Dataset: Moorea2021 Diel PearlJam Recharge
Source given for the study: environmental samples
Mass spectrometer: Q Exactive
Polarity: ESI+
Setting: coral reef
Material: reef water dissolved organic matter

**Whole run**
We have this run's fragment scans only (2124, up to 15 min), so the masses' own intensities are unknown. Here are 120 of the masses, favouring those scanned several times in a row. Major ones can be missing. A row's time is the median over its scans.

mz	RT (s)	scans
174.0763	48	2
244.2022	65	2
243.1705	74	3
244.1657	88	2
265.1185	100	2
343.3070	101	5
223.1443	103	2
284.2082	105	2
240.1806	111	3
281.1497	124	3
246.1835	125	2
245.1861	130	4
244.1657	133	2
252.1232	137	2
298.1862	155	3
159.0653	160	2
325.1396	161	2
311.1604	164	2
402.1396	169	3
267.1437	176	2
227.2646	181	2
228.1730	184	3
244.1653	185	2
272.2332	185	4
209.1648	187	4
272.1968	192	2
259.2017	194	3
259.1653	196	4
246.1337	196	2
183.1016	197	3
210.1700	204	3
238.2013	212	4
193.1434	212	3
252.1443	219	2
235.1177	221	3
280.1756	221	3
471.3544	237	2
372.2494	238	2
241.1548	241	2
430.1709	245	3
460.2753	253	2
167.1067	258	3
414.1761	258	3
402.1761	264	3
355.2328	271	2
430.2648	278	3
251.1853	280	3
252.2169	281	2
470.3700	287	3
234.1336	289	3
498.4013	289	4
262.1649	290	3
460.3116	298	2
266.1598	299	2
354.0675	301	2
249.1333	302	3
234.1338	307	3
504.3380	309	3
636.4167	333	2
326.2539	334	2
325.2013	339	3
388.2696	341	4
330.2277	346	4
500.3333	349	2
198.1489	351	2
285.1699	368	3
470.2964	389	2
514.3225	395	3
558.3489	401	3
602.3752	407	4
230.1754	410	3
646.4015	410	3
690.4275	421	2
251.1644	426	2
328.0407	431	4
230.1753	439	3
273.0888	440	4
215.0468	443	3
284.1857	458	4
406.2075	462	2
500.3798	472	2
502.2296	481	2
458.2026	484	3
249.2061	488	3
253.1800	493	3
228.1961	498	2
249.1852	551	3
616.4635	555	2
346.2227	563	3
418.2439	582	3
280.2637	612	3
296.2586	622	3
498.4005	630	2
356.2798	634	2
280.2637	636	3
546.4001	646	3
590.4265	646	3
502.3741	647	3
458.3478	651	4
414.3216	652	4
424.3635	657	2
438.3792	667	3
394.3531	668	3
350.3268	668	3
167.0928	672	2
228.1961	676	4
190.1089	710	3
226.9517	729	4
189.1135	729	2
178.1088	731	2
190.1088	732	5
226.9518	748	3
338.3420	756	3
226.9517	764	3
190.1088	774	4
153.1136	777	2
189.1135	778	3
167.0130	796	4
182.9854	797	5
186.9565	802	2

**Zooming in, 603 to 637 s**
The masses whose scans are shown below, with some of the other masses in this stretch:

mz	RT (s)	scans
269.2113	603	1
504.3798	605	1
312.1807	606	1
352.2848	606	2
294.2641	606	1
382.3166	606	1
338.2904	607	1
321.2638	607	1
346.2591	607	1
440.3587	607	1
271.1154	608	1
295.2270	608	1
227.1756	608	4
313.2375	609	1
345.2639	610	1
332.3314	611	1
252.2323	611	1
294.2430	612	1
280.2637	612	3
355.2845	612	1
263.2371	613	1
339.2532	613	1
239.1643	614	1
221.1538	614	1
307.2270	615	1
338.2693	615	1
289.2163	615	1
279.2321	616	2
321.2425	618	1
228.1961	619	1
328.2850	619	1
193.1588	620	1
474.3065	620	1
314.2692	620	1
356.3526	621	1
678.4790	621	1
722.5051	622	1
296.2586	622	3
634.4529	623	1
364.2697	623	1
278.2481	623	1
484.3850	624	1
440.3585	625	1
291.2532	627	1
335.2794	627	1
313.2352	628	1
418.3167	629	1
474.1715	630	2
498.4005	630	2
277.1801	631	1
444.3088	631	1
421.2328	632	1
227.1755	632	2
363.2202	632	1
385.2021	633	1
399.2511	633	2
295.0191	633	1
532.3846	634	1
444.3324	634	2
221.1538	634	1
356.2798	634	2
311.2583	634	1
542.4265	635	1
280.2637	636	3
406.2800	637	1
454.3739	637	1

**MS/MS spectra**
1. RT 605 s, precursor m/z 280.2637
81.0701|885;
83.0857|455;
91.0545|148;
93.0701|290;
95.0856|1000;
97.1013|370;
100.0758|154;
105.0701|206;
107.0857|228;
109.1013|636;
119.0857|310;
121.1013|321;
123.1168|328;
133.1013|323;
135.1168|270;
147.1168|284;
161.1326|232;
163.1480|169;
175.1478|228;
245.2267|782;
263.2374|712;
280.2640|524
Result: The ion is C18H34NO+.
Peak assignments:
280.2640 C18H34NO+ (precursor)
263.2374 C18H31O+ (NH3 lost)
245.2267 C18H29+ (H2O + NH3 lost)
163.1480 C12H19+ (C6H15NO lost)
147.1168 C11H15+
135.1168 C10H15+ (C8H19NO lost)
133.1013 C10H13+
123.1168 C9H15+ (C9H19NO lost)
121.1013 C9H13+ (C9H21NO lost)
119.0857 C9H11+
109.1013 C8H13+ (C10H21NO lost)
107.0857 C8H11+ (C10H23NO lost)
105.0701 C8H9+
100.0758 C5H10NO+ (C13H24 lost)
97.1013 C7H13+ (C11H21NO lost)
95.0856 C7H11+ (C11H23NO lost)
93.0701 C7H9+ (C11H25NO lost)
91.0545 C7H7+
83.0857 C6H11+ (C12H23NO lost)
81.0701 C6H9+ (C12H25NO lost)

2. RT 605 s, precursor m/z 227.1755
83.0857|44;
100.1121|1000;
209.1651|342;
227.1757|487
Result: The ion is C12H23N2O2+.
Peak assignments:
227.1757 C12H23N2O2+ (precursor)
209.1651 C12H21N2O+ (H2O lost)
100.1121 C6H14N+ (C6H9NO2 lost)
83.0857 C6H11+ (C6H12N2O2 lost)

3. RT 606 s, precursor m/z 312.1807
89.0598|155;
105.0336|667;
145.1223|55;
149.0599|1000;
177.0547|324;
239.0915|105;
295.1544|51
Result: The ion is C16H26NO5+. Class: Benzene and substituted derivatives.
Peak assignments:
295.1544 C16H23O5+ (NH3 lost)
239.0915 C12H15O5+ (C4H11N lost)
149.0599 C9H9O2+ (C7H17NO3 lost)
145.1223 C8H17O2+ (C8H9NO3 lost)
105.0336 C7H5O+
89.0598 C4H9O2+

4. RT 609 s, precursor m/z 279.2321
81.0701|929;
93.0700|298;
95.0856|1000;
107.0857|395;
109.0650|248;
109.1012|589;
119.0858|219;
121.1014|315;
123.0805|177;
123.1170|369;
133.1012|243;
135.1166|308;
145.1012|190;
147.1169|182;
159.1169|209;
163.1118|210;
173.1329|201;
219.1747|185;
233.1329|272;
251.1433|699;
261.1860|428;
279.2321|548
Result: Probably FA 18:3, C18H30O2, as [M+H]+.
Peak assignments:
279.2321 C18H31O2+ (precursor)
219.1747 C15H23O+ (C3H8O lost)
163.1118 C11H15O+ (C7H16O lost)
147.1169 C11H15+ (C7H16O2 lost)
145.1012 C11H13+
135.1166 C10H15+ (C8H16O2 lost)
133.1012 C10H13+ (C8H18O2 lost)
123.1170 C9H15+ (C9H16O2 lost)
123.0805 C8H11O+ (C10H20O lost)
121.1014 C9H13+ (C9H18O2 lost)
119.0858 C9H11+ (C9H20O2 lost)
109.1012 C8H13+ (C10H18O2 lost)
109.0650 C7H9O+ (C11H22O lost)
107.0857 C8H11+ (C10H20O2 lost)
95.0856 C7H11+ (C11H20O2 lost)
93.0700 C7H9+ (C11H22O2 lost)
81.0701 C6H9+ (C12H22O2 lost)

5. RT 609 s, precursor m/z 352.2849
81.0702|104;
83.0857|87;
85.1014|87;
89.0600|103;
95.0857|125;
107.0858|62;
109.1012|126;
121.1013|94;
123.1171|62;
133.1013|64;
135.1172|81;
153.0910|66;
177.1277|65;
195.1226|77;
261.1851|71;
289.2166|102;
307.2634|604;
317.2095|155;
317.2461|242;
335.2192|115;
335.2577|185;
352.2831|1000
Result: The ion is C21H38NO3+.
Peak assignments:
352.2831 C21H38NO3+ (precursor)
335.2577 C21H35O3+ (NH3 lost)
307.2634 C20H35O2+ (CH3NO lost)
289.2166 C19H29O2+
177.1277 C12H17O+ (C9H21NO2 lost)
153.0910 C9H13O2+ (C12H25NO lost)
135.1172 C10H15+
133.1013 C10H13+
123.1171 C9H15+
121.1013 C9H13+
109.1012 C8H13+
107.0858 C8H11+
95.0857 C7H11+
85.1014 C6H13+
83.0857 C6H11+
81.0702 C6H9+

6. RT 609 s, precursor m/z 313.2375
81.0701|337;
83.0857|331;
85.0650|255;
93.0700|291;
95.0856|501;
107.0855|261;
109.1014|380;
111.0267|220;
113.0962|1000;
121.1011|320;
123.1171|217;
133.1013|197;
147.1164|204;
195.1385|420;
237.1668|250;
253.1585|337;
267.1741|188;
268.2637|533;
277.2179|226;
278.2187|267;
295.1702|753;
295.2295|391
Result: The ion is C18H33O4+.
Peak assignments:
195.1385 C12H19O2+ (C6H14O2 lost)
147.1164 C11H15+
133.1013 C10H13+
123.1171 C9H15+ (C9H18O4 lost)
121.1011 C9H13+ (C9H20O4 lost)
113.0962 C7H13O+
109.1014 C8H13+
107.0855 C8H11+
95.0856 C7H11+
93.0700 C7H9+
85.0650 C5H9O+
83.0857 C6H11+
81.0701 C6H9+

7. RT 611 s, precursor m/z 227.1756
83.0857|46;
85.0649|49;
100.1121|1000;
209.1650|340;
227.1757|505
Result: The ion is C12H23N2O2+.
Peak assignments:
227.1757 C12H23N2O2+ (precursor)
209.1650 C12H21N2O+ (H2O lost)
100.1121 C6H14N+ (C6H9NO2 lost)
85.0649 C5H9O+ (C7H14N2O lost)
83.0857 C6H11+ (C6H12N2O2 lost)

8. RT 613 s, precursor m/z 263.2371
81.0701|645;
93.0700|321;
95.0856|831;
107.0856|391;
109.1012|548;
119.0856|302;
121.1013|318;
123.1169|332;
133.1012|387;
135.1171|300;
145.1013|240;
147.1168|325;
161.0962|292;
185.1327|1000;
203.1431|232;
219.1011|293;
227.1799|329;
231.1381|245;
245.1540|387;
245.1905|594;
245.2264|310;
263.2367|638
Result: The ion is C18H31O+.
Peak assignments:
263.2367 C18H31O+ (precursor)
245.2264 C18H29+ (H2O lost)
147.1168 C11H15+ (C7H16O lost)
135.1171 C10H15+ (C8H16O lost)
133.1012 C10H13+ (C8H18O lost)
123.1169 C9H15+ (C9H16O lost)
121.1013 C9H13+ (C9H18O lost)
119.0856 C9H11+ (C9H20O lost)
109.1012 C8H13+ (C10H18O lost)
107.0856 C8H11+ (C10H20O lost)
95.0856 C7H11+ (C11H20O lost)
93.0700 C7H9+ (C11H22O lost)
81.0701 C6H9+ (C12H22O lost)

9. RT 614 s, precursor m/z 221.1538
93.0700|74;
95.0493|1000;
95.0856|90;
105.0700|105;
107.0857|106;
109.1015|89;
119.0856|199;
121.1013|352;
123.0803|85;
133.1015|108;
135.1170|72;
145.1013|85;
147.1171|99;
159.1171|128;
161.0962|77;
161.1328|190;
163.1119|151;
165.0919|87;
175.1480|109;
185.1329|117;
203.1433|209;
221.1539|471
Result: The ion is C14H21O2+.
Peak assignments:
221.1539 C14H21O2+ (precursor)
203.1433 C14H19O+ (H2O lost)
185.1329 C14H17+ (2 H2O lost)
175.1480 C13H19+ (CH2O2 lost)
165.0919 C10H13O2+ (C4H8 lost)
163.1119 C11H15O+ (C3H6O lost)
161.1328 C12H17+ (C2H4O2 lost)
161.0962 C11H13O+ (C3H8O lost)
159.1171 C12H15+ (C2H6O2 lost)
147.1171 C11H15+ (C3H6O2 lost)
145.1013 C11H13+ (C3H8O2 lost)
135.1170 C10H15+ (C4H6O2 lost)
133.1015 C10H13+ (C4H8O2 lost)
123.0803 C8H11O+ (C6H10O lost)
121.1013 C9H13+ (C5H8O2 lost)
119.0856 C9H11+ (C5H10O2 lost)
109.1015 C8H13+ (C6H8O2 lost)
107.0857 C8H11+ (C6H10O2 lost)
105.0700 C8H9+ (C6H12O2 lost)
95.0856 C7H11+ (C7H10O2 lost)
95.0493 C6H7O+ (C8H14O lost)
93.0700 C7H9+ (C7H12O2 lost)

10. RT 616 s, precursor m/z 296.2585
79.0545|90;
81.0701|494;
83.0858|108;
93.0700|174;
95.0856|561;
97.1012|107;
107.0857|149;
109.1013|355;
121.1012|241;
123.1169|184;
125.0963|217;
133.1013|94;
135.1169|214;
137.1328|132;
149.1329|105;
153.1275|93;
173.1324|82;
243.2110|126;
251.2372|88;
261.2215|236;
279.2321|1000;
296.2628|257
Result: The ion is C18H34NO2+.
Peak assignments:
279.2321 C18H31O2+ (NH3 lost)
261.2215 C18H29O+ (H2O + NH3 lost)
251.2372 C17H31O+ (CH3NO lost)
243.2110 C18H27+ (2 H2O + NH3 lost)
153.1275 C10H17O+ (C8H17NO lost)
149.1329 C11H17+ (C7H17NO2 lost)
137.1328 C10H17+ (C8H17NO2 lost)
135.1169 C10H15+ (C8H19NO2 lost)
133.1013 C10H13+
125.0963 C8H13O+ (C10H21NO lost)
123.1169 C9H15+ (C9H19NO2 lost)
121.1012 C9H13+ (C9H21NO2 lost)
109.1013 C8H13+ (C10H21NO2 lost)
107.0857 C8H11+ (C10H23NO2 lost)
97.1012 C7H13+ (C11H21NO2 lost)
95.0856 C7H11+
93.0700 C7H9+
83.0858 C6H11+
81.0701 C6H9+
79.0545 C6H7+

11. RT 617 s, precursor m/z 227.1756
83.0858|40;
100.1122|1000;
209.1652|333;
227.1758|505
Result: The ion is C12H23N2O2+.
Peak assignments:
227.1758 C12H23N2O2+ (precursor)
209.1652 C12H21N2O+ (H2O lost)
100.1122 C6H14N+ (C6H9NO2 lost)
83.0858 C6H11+ (C6H12N2O2 lost)

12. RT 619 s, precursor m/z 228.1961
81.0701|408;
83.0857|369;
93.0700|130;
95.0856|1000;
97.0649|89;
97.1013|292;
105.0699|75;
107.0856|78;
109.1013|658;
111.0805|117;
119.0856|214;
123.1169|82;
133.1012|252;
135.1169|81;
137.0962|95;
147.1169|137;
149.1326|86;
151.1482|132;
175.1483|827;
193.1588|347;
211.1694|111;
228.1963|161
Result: The ion is C13H26NO2+. Class: Fatty Acyls.
Peak assignments:
228.1963 C13H26NO2+ (precursor)
211.1694 C13H23O2+ (NH3 lost)
193.1588 C13H21O+ (H2O + NH3 lost)
175.1483 C13H19+ (2 H2O + NH3 lost)
151.1482 C11H19+ (C2H7NO2 lost)
149.1326 C11H17+
147.1169 C11H15+
135.1169 C10H15+
133.1012 C10H13+
123.1169 C9H15+ (C4H11NO2 lost)
119.0856 C9H11+
111.0805 C7H11O+ (C6H15NO lost)
109.1013 C8H13+ (C5H13NO2 lost)
107.0856 C8H11+
105.0699 C8H9+
97.1013 C7H13+ (C6H13NO2 lost)
97.0649 C6H9O+ (C7H17NO lost)
95.0856 C7H11+ (C6H15NO2 lost)
93.0700 C7H9+
83.0857 C6H11+ (C7H15NO2 lost)
81.0701 C6H9+ (C7H17NO2 lost)

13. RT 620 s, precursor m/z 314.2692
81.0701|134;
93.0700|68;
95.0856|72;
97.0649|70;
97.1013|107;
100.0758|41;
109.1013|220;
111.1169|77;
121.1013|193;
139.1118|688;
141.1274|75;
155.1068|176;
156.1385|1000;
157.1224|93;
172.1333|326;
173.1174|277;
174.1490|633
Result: The ion is C18H36NO3+.
Peak assignments:
174.1490 C9H20NO2+ (C9H16O lost)
173.1174 C9H17O3+ (C9H19N lost)
172.1333 C9H18NO2+ (C9H18O lost)
157.1224 C9H17O2+ (C9H19NO lost)
156.1385 C9H18NO+ (C9H18O2 lost)
155.1068 C9H15O2+ (C9H21NO lost)
141.1274 C9H17O+ (C9H19NO2 lost)
139.1118 C9H15O+ (C9H21NO2 lost)
121.1013 C9H13+
111.1169 C8H15+
109.1013 C8H13+
97.1013 C7H13+
97.0649 C6H9O+
95.0856 C7H11+
93.0700 C7H9+
81.0701 C6H9+

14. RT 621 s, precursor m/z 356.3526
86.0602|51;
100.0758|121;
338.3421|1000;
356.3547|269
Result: Ion C22H46NO2+, likely [M+H]+ of C22H45NO2; structure open.
Peak assignments:
356.3547 C22H46NO2+ (precursor)
338.3421 C22H44NO+ (H2O lost)
100.0758 C5H10NO+
86.0602 C4H8NO+

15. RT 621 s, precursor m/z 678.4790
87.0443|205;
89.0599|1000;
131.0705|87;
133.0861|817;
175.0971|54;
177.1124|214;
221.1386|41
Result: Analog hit: Nonoxynol-9 | CCCCCCCCCc1ccc(OCCOCCOCCOCCOCCOCCOCCOCCOCCO)cc1 | [M+NH4]+ | delta +44.0262 | +C2H4O. That gives C35H64O11 ([M+NH4]+). Treat the relationship as a lead only.
Peak assignments:
221.1386 C10H21O5+
177.1124 C8H17O4+
175.0971 C8H15O4+
133.0861 C6H13O3+
131.0705 C6H11O3+
89.0599 C4H9O2+
87.0443 C4H7O2+

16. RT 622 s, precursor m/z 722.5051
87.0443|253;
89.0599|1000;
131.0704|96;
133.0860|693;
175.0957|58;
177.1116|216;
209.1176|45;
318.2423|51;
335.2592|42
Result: Ion C37H72NO12+, likely [M+NH4]+ of C37H68O12; structure open.
Peak assignments:
335.2592 C21H35O3+
318.2423 C20H32NO2+
209.1176 C12H17O3+
177.1116 C8H17O4+
175.0957 C8H15O4+
133.0860 C6H13O3+
131.0704 C6H11O3+
89.0599 C4H9O2+
87.0443 C4H7O2+
Ranked candidates for C37H68O12 [M+NH4]+:
0.50 CCCCCCCCCc1ccc(OCCOCCOCCOCCOCCOCCOCCOCCOCCOCCOCCO)cc1
0.50 other

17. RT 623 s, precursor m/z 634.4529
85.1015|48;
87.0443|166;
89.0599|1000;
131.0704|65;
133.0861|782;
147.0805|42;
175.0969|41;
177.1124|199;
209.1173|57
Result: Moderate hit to Nonoxynol-9, C(COCCOCCOCCOCCOCCOCCOCCO)OCCOc1ccc(CCCCCCCCC)cc1; C33H60O10 as [M+NH4]+. The formula is firmer than the structure. (Benzenoids > Phenol ethers).
Peak assignments:
209.1173 C12H17O3+
177.1124 C8H17O4+
175.0969 C8H15O4+
147.0805 C10H11O+
133.0861 C6H13O3+
131.0704 C6H11O3+
89.0599 C4H9O2+
87.0443 C4H7O2+
85.1015 C6H13+

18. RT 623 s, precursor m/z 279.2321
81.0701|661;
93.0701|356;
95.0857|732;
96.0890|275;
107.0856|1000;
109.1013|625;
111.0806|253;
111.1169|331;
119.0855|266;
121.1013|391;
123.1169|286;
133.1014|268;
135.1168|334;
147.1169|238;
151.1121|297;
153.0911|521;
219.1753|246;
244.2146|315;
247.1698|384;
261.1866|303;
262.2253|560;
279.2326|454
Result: The ion is C18H31O2+.
Peak assignments:
279.2326 C18H31O2+ (precursor)
219.1753 C15H23O+ (C3H8O lost)
153.0911 C9H13O2+ (C9H18 lost)
151.1121 C10H15O+ (C8H16O lost)
147.1169 C11H15+ (C7H16O2 lost)
135.1168 C10H15+ (C8H16O2 lost)
133.1014 C10H13+ (C8H18O2 lost)
123.1169 C9H15+ (C9H16O2 lost)
121.1013 C9H13+ (C9H18O2 lost)
119.0855 C9H11+ (C9H20O2 lost)
111.1169 C8H15+ (C10H16O2 lost)
111.0806 C7H11O+ (C11H20O lost)
109.1013 C8H13+ (C10H18O2 lost)
107.0856 C8H11+ (C10H20O2 lost)
95.0857 C7H11+ (C11H20O2 lost)
93.0701 C7H9+ (C11H22O2 lost)
81.0701 C6H9+ (C12H22O2 lost)

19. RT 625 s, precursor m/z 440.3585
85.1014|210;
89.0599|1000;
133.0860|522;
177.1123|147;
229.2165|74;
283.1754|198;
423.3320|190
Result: Ion C22H50NO7+, likely [M+NH4]+ of C22H46O7; structure open. Class: Organooxygen compounds.
Peak assignments:
423.3320 C22H47O7+ (NH3 lost)
283.1754 C12H27O7+ (C10H23N lost)
229.2165 C14H29O2+
177.1123 C8H17O4+
133.0860 C6H13O3+
89.0599 C4H9O2+
85.1014 C6H13+
Ranked candidates for C22H46O7 [M+NH4]+:
0.45 CCCCCCCCCCOCCOCCOCCOCCOCCOCCO
0.06 CC(C)CCCCCCCOCCOCCOCCOCCOCCOCCO
0.49 other

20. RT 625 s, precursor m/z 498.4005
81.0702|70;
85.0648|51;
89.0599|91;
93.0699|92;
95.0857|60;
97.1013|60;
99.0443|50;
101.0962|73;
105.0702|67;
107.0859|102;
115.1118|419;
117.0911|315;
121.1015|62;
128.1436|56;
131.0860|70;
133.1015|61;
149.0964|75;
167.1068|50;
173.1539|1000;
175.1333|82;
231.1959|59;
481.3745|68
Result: Ion C25H56NO8+, likely [M+NH4]+ of C25H52O8; structure open. Class: Organooxygen compounds.
Peak assignments:
481.3745 C25H53O8+ (NH3 lost)
231.1959 C13H27O3+
175.1333 C9H19O3+
173.1539 C10H21O2+
167.1068 C10H15O2+
149.0964 C10H13O+
133.1015 C10H13+
131.0860 C10H11+
121.1015 C9H13+
117.0911 C6H13O2+
115.1118 C7H15O+
107.0859 C8H11+
105.0702 C8H9+
101.0962 C6H13O+
99.0443 C5H7O2+
97.1013 C7H13+
95.0857 C7H11+
93.0699 C7H9+
89.0599 C4H9O2+
85.0648 C5H9O+
81.0702 C6H9+
Ranked candidates for C25H52O8 [M+NH4]+:
0.30 CCCCOCC(C)OCC(C)OCC(C)OCC(C)OCC(C)OCC(C)OCC(C)O
0.05 CC(C)COC(C)COC(C)COC(C)COC(C)COC(C)COC(C)COC(C)CO
0.04 CCCCOC(C)COC(C)COC(C)COC(C)COC(C)COC(C)COC(C)CO
0.61 other

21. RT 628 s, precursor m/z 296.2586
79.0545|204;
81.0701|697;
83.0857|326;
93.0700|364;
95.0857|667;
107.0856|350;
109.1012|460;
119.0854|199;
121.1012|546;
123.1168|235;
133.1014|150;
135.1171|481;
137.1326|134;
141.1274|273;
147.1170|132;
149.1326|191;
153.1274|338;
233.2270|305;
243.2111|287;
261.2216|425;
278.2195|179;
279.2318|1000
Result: The ion is C18H34NO2+.
Peak assignments:
279.2318 C18H31O2+ (NH3 lost)
261.2216 C18H29O+ (H2O + NH3 lost)
243.2111 C18H27+ (2 H2O + NH3 lost)
233.2270 C17H29+ (CH5NO2 lost)
153.1274 C10H17O+ (C8H17NO lost)
149.1326 C11H17+ (C7H17NO2 lost)
147.1170 C11H15+
141.1274 C9H17O+ (C9H17NO lost)
137.1326 C10H17+ (C8H17NO2 lost)
135.1171 C10H15+ (C8H19NO2 lost)
133.1014 C10H13+
123.1168 C9H15+ (C9H19NO2 lost)
121.1012 C9H13+ (C9H21NO2 lost)
119.0854 C9H11+
109.1012 C8H13+ (C10H21NO2 lost)
107.0856 C8H11+ (C10H23NO2 lost)
95.0857 C7H11+
93.0700 C7H9+
83.0857 C6H11+
81.0701 C6H9+
79.0545 C6H7+

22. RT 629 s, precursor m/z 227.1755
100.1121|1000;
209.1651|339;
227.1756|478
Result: The ion is C12H23N2O2+.
Peak assignments:
227.1756 C12H23N2O2+ (precursor)
209.1651 C12H21N2O+ (H2O lost)
100.1121 C6H14N+ (C6H9NO2 lost)

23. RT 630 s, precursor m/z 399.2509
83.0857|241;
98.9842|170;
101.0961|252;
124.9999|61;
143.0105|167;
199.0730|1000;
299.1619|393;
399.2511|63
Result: [M+H]+, C18H39O7P, CCCCOCCOP(=O)(OCCOCCCC)OCCOCCCC, Tri(butoxyethyl)phosphate [level 2]. Class: Organic phosphoric acids and derivatives.
Peak assignments:
399.2511 C18H40O7P+ (precursor)
299.1619 C12H28O6P+ (piece *OP(=O)(OCCOCCCC)OCCOCCCC)
199.0730 C6H16O5P+
143.0105 C2H8O5P+
124.9999 C2H6O4P+
101.0961 C6H13O+ (piece *CCOCCCC)
98.9842 H4O4P+
83.0857 C6H11+

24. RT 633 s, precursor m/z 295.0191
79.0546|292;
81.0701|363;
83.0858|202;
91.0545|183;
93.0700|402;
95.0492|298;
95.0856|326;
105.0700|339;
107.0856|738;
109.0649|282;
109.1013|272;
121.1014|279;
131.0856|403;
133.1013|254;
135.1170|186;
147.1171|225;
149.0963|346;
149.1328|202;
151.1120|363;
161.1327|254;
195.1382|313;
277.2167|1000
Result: Low-mass fragments fit 93.0700 C7H9+, 91.0545 C7H7+, 83.0858 C6H11+, 81.0701 C6H9+, 79.0546 C6H7+. No formula scored well. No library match.

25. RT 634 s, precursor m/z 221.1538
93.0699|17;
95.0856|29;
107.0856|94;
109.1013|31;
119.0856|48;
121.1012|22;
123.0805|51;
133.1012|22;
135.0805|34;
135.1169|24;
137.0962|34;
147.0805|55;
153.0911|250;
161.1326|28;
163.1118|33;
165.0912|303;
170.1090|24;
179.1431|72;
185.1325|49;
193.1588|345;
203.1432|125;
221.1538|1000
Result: The ion is C14H21O2+.
Peak assignments:
221.1538 C14H21O2+ (precursor)
203.1432 C14H19O+ (H2O lost)
193.1588 C13H21O+ (CO lost)
185.1325 C14H17+ (2 H2O lost)
179.1431 C12H19O+ (C2H2O lost)
165.0912 C10H13O2+ (C4H8 lost)
163.1118 C11H15O+ (C3H6O lost)
161.1326 C12H17+ (C2H4O2 lost)
153.0911 C9H13O2+ (C5H8 lost)
147.0805 C10H11O+ (C4H10O lost)
137.0962 C9H13O+ (C5H8O lost)
135.1169 C10H15+ (C4H6O2 lost)
135.0805 C9H11O+ (C5H10O lost)
133.1012 C10H13+ (C4H8O2 lost)
123.0805 C8H11O+ (C6H10O lost)
121.1012 C9H13+ (C5H8O2 lost)
119.0856 C9H11+ (C5H10O2 lost)
109.1013 C8H13+ (C6H8O2 lost)
107.0856 C8H11+ (C6H10O2 lost)
95.0856 C7H11+ (C7H10O2 lost)
93.0699 C7H9+ (C7H12O2 lost)

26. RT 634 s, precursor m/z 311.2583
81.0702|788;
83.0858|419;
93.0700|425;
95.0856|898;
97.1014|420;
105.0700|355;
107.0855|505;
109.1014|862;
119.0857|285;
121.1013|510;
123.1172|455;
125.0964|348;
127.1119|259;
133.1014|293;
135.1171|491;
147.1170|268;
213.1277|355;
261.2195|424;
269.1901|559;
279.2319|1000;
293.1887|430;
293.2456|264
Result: The ion is C19H35O3+.
Peak assignments:
279.2319 C18H31O2+ (CH4O lost)
147.1170 C11H15+
135.1171 C10H15+ (C9H20O3 lost)
133.1014 C10H13+
127.1119 C8H15O+ (C11H20O2 lost)
125.0964 C8H13O+ (C11H22O2 lost)
123.1172 C9H15+ (C10H20O3 lost)
121.1013 C9H13+ (C10H22O3 lost)
119.0857 C9H11+
109.1014 C8H13+
107.0855 C8H11+
105.0700 C8H9+
97.1014 C7H13+
95.0856 C7H11+
93.0700 C7H9+
83.0858 C6H11+
81.0702 C6H9+

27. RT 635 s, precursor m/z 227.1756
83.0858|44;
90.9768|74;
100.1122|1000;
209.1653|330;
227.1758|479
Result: The ion is C12H23N2O2+.
Peak assignments:
227.1758 C12H23N2O2+ (precursor)
209.1653 C12H21N2O+ (H2O lost)
100.1122 C6H14N+ (C6H9NO2 lost)
83.0858 C6H11+ (C6H12N2O2 lost)

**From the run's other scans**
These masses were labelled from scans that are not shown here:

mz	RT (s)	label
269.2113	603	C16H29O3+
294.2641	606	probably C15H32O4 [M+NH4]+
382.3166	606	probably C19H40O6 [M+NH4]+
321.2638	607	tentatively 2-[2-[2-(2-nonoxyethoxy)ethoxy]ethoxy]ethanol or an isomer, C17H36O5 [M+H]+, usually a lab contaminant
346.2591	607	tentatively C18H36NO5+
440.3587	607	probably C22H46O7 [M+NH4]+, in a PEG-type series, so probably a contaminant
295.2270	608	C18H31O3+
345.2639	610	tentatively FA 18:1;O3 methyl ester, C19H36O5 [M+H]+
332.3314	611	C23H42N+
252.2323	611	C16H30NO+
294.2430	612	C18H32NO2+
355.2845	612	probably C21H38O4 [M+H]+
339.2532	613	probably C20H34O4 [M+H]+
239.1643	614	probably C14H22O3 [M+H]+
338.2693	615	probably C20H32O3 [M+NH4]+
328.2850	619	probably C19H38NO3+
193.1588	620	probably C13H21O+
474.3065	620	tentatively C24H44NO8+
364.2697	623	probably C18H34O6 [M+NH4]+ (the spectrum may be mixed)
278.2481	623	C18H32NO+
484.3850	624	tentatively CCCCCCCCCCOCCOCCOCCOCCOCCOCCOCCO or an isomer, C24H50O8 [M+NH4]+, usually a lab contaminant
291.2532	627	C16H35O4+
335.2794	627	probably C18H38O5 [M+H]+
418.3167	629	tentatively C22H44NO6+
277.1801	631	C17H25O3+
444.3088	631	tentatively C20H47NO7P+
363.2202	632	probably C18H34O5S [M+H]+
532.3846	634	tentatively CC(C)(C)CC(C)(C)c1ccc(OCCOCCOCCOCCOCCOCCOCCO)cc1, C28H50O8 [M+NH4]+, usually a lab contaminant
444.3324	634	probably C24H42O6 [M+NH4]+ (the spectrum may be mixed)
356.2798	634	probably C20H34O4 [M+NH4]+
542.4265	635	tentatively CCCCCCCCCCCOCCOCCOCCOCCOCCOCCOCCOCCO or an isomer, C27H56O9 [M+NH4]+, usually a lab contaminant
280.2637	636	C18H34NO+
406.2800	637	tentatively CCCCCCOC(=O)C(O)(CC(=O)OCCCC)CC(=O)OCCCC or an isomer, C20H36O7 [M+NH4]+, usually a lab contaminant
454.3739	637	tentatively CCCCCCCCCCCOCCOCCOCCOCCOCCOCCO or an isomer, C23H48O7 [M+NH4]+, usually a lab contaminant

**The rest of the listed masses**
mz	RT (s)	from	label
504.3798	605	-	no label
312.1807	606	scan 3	C16H26NO5+
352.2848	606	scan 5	C21H38NO3+
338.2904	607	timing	probably [M+NH4]+ of the molecule that gives 321.2638 (C17H36O5), usually a lab contaminant
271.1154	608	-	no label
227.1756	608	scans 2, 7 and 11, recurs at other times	C12H23N2O2+ (perhaps background, or a peak's tail)
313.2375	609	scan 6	C18H33O4+
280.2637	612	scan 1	C18H34NO+
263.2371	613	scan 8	C18H31O+
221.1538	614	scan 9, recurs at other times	C14H21O2+ (perhaps background, or a peak's tail)
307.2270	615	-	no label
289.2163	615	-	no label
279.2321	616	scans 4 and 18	likely FA 18:3, C18H30O2 [M+H]+
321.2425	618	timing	probably [M+H]+ of the molecule that gives 338.2693 (C20H32O3)
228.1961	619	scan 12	C13H26NO2+
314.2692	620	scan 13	C18H36NO3+
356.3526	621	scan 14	probably C22H45NO2 [M+H]+
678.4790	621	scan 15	probably C35H64O11 [M+NH4]+, in a PEG-type series, so probably a contaminant
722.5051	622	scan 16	probably C37H68O12 [M+NH4]+, in a PEG-type series, so probably a contaminant
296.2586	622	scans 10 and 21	C18H34NO2+
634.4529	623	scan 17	tentatively Nonoxynol-9 or an isomer, C33H60O10 [M+NH4]+, usually a lab contaminant
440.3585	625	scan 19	probably C22H46O7 [M+NH4]+, in a PEG-type series, so probably a contaminant
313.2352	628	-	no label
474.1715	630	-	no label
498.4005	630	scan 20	probably C25H52O8 [M+NH4]+, in a PEG-type series, so probably a contaminant
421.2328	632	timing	probably [M+Na]+ of the molecule that gives 399.2511 (putatively Tri(butoxyethyl)phosphate), usually a lab contaminant
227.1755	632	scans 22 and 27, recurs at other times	C12H23N2O2+ (perhaps background, or a peak's tail)
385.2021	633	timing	probably [M+Na]+ of the molecule that gives 363.2202 (C18H34O5S)
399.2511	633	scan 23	putatively Tri(butoxyethyl)phosphate, C18H39O7P [M+H]+, usually a lab contaminant
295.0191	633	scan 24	no label
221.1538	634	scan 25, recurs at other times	C14H21O2+ (perhaps background, or a peak's tail)
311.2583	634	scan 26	C19H35O3+

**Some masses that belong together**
- At 607 s, 2 masses probably come from one molecule, tentatively 2-[2-[2-(2-nonoxyethoxy)ethoxy]ethoxy]ethanol or an isomer (C17H36O5), usually a lab contaminant: 321.2638 [M+H]+ and 338.2904 [M+NH4]+.
- At 615 s, 2 masses probably come from one molecule, C20H32O3: 338.2693 [M+NH4]+ and 321.2425 [M+H]+.
- At 632 s, 2 masses probably come from one molecule, C18H34O5S: 363.2202 [M+H]+ and 385.2021 [M+Na]+.
- At 633 s, 2 masses probably come from one molecule, putatively Tri(butoxyethyl)phosphate (C18H39O7P), usually a lab contaminant: 399.2511 [M+H]+ and 421.2328 [M+Na]+.